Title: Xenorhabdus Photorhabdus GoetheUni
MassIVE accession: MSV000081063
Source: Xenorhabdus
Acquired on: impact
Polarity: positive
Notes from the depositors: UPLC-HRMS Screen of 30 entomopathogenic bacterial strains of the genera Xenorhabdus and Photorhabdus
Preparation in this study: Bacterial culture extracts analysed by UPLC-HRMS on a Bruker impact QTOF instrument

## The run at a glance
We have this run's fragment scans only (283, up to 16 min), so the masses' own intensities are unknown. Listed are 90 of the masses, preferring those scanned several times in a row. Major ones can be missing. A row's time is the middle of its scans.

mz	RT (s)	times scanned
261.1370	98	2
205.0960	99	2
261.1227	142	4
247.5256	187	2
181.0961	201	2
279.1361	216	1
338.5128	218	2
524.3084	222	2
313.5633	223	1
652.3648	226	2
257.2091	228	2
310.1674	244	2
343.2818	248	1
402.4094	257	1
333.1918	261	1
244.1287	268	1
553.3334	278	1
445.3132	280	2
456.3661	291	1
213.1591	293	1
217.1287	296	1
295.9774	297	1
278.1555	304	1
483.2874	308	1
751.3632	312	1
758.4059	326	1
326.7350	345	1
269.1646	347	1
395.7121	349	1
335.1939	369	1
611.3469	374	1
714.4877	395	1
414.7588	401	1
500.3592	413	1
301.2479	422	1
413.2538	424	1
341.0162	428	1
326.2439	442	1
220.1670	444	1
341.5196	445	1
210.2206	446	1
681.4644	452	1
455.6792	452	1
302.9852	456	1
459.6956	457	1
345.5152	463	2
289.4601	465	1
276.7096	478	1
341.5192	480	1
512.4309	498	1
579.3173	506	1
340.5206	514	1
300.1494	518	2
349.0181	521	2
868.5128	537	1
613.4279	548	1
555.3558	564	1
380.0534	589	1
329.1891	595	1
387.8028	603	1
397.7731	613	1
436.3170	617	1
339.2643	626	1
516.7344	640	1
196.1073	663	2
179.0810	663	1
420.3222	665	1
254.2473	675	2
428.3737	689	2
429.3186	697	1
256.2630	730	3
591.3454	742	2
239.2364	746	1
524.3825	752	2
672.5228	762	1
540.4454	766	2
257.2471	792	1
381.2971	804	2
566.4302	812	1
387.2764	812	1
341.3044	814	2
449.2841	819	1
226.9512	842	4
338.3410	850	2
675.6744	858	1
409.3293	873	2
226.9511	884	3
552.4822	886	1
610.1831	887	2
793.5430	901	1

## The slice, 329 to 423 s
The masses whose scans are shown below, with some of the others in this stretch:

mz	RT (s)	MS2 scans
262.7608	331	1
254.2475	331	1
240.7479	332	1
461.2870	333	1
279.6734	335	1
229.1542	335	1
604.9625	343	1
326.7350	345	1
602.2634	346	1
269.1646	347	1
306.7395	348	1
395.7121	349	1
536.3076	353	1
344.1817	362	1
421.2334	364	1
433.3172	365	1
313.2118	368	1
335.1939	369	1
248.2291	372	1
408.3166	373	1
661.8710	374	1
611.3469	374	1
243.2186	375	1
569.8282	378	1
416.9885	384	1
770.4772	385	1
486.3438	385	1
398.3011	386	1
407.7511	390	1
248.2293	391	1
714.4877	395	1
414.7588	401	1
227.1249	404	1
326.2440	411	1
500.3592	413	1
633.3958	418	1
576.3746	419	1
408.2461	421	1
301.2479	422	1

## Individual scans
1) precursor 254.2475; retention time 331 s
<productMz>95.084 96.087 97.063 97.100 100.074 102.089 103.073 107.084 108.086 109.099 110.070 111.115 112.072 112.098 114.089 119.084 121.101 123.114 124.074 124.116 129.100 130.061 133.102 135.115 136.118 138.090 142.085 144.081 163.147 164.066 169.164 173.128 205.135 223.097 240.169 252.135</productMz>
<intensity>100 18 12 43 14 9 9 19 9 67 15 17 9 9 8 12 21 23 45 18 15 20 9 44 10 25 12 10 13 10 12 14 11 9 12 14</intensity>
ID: Ion formula probably C16H32NO+.

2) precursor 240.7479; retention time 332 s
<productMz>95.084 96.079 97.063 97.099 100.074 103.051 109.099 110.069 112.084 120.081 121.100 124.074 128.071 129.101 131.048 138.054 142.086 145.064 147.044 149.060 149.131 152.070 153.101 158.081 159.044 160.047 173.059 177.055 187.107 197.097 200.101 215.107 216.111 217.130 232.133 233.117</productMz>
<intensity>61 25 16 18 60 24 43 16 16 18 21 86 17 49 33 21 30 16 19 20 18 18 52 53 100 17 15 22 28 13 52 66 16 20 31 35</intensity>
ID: No confident formula. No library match.

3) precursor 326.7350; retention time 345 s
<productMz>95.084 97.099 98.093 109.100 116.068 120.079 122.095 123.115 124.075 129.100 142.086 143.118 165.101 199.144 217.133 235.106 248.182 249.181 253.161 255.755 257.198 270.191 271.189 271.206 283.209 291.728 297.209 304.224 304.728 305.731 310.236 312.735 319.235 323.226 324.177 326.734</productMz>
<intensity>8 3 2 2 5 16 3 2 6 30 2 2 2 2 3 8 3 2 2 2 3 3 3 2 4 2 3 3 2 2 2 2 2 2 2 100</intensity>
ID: Low-mass fragments fit 116.068 C5H10NO2+, 97.099 C7H13+. No confident formula. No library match.

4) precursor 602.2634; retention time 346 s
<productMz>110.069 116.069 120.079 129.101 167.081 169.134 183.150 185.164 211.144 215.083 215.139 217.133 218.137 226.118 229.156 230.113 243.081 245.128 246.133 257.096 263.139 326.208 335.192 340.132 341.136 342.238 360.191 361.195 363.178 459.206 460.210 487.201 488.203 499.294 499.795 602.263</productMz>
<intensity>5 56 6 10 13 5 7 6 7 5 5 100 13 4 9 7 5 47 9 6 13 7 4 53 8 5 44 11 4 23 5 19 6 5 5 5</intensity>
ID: C29H40N5O7S+; most likely C29H39N5O7S as [M+H]+. No structure assigned.
Candidates for C29H39N5O7S [M+H]+, with the chance of each:
- CSCCC(NC(=O)C1CCC(=O)N1)C(=O)N1CCCC1C(=O)NC(Cc1ccccc1)C(=O)N1CCCC1C(=O)O (in silico) (22%)
- other (78%)

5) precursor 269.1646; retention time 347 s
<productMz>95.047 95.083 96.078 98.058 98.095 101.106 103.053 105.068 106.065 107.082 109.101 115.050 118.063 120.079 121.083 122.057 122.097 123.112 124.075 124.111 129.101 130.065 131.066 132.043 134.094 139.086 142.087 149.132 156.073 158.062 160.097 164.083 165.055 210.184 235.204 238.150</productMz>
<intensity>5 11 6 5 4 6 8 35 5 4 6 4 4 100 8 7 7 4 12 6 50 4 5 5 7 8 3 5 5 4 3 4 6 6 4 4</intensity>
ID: C17H21N2O+; most likely C17H20N2O as [M+H]+. No structure assigned. A better scan would help confirm this.
Candidates for C17H20N2O [M+H]+, with the chance of each:
- 2-amino-3-phenyl-N-(2-phenylethyl)propanamide, NC(Cc1ccccc1)C(=O)NCCc1ccccc1 (in silico) (11%)
- other (89%)

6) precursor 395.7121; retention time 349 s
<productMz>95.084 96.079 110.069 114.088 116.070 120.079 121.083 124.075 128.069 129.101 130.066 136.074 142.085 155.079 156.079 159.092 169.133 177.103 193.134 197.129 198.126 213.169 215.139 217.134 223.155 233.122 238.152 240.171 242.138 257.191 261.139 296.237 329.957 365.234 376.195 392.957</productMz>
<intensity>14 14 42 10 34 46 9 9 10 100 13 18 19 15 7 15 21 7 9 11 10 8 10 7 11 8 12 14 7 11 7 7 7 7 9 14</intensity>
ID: Low-mass fragments fit 116.070 C5H10NO2+. No confident formula. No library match.

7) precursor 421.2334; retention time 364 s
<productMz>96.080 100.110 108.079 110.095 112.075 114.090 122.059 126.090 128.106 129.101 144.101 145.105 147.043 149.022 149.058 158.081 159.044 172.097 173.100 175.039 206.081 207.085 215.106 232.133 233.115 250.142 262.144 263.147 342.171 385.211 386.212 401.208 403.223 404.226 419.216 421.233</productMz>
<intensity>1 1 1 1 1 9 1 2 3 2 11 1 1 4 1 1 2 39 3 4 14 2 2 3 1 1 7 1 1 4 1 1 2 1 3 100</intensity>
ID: Losses from the precursor: 2 H2O to 385.211. Fragment formulas: 206.081 C11H12NO3+, 172.097 C8H14NO3+. Ion formula probably C22H33N2O6+.

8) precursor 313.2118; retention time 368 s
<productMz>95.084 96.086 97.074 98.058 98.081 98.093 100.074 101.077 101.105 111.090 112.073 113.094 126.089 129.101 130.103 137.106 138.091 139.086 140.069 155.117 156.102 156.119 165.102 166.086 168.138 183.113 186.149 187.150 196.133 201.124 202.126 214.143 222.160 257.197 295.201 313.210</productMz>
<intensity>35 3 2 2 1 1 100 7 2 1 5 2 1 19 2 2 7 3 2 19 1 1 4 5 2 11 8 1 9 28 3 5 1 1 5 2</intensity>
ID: C16H29N2O4+; most likely C16H28N2O4 as [M+H]+. No structure assigned.

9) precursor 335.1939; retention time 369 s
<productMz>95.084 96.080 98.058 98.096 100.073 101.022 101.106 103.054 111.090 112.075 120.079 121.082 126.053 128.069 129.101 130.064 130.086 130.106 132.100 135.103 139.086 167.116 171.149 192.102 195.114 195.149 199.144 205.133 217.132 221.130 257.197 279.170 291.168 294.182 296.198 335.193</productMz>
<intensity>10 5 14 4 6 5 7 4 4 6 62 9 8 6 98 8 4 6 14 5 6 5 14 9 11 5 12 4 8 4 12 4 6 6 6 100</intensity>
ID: Appears at about the same time as scan 8, and the two masses fit one molecule, C16H28N2O4, as [M+H]+ there and [M+Na]+ here. The ion is then C16H28N2NaO4+.

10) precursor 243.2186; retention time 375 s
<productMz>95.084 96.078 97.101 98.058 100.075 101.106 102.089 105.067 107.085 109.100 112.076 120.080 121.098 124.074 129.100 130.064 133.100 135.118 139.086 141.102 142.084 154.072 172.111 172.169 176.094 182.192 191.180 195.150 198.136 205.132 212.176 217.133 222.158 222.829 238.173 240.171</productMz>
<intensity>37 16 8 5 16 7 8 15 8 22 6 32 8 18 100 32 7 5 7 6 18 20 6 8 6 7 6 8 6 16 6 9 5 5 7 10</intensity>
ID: Low-mass fragments fit 101.106 C5H13N2+. No confident formula. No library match.

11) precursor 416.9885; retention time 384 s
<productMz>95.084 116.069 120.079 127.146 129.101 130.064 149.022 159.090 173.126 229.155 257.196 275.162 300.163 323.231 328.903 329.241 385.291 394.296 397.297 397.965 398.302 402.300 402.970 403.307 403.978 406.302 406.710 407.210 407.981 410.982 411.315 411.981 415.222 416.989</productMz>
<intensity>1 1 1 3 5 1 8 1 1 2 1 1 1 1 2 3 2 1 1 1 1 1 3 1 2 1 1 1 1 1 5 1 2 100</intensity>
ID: Low-mass fragments fit 127.146 C9H19+, 116.069 C5H10NO2+. No confident formula. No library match.

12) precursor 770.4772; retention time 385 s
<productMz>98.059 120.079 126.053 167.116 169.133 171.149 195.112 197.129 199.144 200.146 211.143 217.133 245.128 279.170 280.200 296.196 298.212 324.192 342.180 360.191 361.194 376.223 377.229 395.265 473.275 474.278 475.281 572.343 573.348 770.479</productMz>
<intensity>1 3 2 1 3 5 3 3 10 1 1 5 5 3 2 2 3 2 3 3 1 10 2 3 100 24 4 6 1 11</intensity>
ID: Assigned ions: 572.343 C30H46N5O6+, 199.144 C10H19N2O2+. C40H64N7O8+; most likely C40H63N7O8 as [M+H]+. No structure assigned.
Candidates for C40H63N7O8 [M+H]+, with the chance of each:
- CC(C)CC(NC(=O)C(Cc1ccccc1)NC(=O)C1CCCN1C(=O)C1CCCN1C(=O)C(NC(=O)C(NC(=O)C(N)C(C)C)C(C)C)C(C)C)C(=O)O (in silico) (15%)
- other (85%)

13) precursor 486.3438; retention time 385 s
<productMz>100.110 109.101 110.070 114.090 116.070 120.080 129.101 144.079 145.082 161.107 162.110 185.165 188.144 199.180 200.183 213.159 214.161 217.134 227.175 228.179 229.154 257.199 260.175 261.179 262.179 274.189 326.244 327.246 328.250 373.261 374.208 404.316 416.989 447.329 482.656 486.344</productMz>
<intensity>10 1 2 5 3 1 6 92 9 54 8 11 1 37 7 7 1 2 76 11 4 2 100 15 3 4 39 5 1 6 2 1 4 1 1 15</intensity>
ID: Ion formula probably C27H44N5O3+.

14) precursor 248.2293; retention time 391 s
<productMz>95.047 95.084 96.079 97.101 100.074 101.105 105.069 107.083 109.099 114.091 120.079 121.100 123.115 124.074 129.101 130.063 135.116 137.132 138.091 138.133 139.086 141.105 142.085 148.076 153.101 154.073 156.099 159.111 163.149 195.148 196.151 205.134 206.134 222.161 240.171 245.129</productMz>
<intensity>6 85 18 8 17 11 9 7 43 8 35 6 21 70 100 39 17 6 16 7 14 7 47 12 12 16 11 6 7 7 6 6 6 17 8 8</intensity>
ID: Low-mass fragments fit 101.105 C5H13N2+. No confident formula. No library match.

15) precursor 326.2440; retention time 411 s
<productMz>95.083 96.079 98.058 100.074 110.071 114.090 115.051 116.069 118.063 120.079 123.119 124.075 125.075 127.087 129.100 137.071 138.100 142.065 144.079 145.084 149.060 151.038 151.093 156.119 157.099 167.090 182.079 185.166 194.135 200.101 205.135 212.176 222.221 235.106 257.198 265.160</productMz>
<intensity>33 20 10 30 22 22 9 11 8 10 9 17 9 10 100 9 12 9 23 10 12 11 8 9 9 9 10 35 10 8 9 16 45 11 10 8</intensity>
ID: Low-mass fragments fit 127.087 C6H11N2O+, 116.069 C5H10NO2+. No confident formula. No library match.

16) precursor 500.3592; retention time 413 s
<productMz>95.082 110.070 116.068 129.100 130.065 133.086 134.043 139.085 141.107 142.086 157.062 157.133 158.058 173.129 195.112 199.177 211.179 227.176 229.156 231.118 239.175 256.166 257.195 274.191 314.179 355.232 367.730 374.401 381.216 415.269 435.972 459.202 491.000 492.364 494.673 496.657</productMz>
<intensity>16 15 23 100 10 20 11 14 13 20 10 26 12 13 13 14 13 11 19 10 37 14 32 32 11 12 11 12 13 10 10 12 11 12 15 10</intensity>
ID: Low-mass fragments fit 116.068 C5H10NO2+. No confident formula. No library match.

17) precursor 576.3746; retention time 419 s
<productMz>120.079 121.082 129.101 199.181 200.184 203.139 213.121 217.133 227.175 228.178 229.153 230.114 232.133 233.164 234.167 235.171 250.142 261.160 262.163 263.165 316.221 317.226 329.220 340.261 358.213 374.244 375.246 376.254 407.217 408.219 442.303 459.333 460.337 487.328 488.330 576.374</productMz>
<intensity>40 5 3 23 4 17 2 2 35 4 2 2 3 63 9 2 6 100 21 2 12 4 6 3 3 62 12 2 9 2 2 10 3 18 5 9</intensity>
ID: C30H50N5O6+; most likely C30H49N5O6 as [M+H]+. No structure assigned.
Candidates for C30H49N5O6 [M+H]+, with the chance of each:
- CCC(C)C(NC(=O)C(N)Cc1ccccc1)C(=O)NC(CC(C)C)C(=O)NC(C(=O)NC(C)C(=O)O)C(C)CC (in silico) (13%)
- CCC(C)C(NC(=O)C(CC(C)C)NC(=O)C(C)NC(=O)C(CC(C)C)NC(=O)C(N)Cc1ccccc1)C(=O)O (in silico) (3%)
- other (84%)

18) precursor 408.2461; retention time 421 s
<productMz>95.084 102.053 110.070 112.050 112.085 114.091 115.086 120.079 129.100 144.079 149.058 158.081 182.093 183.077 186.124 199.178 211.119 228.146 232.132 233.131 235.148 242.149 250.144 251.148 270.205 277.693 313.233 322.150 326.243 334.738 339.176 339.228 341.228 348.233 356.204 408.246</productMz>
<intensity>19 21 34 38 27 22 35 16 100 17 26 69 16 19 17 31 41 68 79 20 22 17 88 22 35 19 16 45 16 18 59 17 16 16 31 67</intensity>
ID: Low-mass fragments fit 115.086 C5H11N2O+, 102.053 C4H8NO2+. Tentative formulas, best first: C21H34N3O5+ 0.10. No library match.

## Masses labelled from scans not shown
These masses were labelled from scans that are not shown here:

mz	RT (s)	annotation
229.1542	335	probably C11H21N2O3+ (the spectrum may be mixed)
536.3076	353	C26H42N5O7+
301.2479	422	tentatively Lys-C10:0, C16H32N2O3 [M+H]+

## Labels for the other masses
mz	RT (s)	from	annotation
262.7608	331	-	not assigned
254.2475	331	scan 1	tentatively C16H32NO+
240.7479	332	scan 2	not assigned
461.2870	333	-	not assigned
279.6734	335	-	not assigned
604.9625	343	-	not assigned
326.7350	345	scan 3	not assigned
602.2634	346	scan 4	probably C29H39N5O7S [M+H]+
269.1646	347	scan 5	probably C17H20N2O [M+H]+
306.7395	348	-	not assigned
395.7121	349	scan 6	not assigned
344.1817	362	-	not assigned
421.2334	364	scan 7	tentatively C22H33N2O6+
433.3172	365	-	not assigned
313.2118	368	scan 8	probably C16H28N2O4 [M+H]+
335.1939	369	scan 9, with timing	probably [M+Na]+ of the molecule that gives 313.2118 (C16H28N2O4)
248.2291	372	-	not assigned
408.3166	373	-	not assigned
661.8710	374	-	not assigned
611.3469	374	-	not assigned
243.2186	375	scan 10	not assigned
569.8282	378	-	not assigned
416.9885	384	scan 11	not assigned
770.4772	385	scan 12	probably C40H63N7O8 [M+H]+
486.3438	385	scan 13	tentatively C27H44N5O3+
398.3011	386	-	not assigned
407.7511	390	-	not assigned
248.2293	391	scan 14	not assigned
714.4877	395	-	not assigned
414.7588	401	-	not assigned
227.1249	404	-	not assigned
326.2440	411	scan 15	not assigned
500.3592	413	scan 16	not assigned
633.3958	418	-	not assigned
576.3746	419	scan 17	probably C30H49N5O6 [M+H]+
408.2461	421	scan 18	not assigned

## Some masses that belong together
- At 368 s, 2 masses probably come from one molecule, C16H28N2O4: 313.2118 [M+H]+ and 335.1939 [M+Na]+.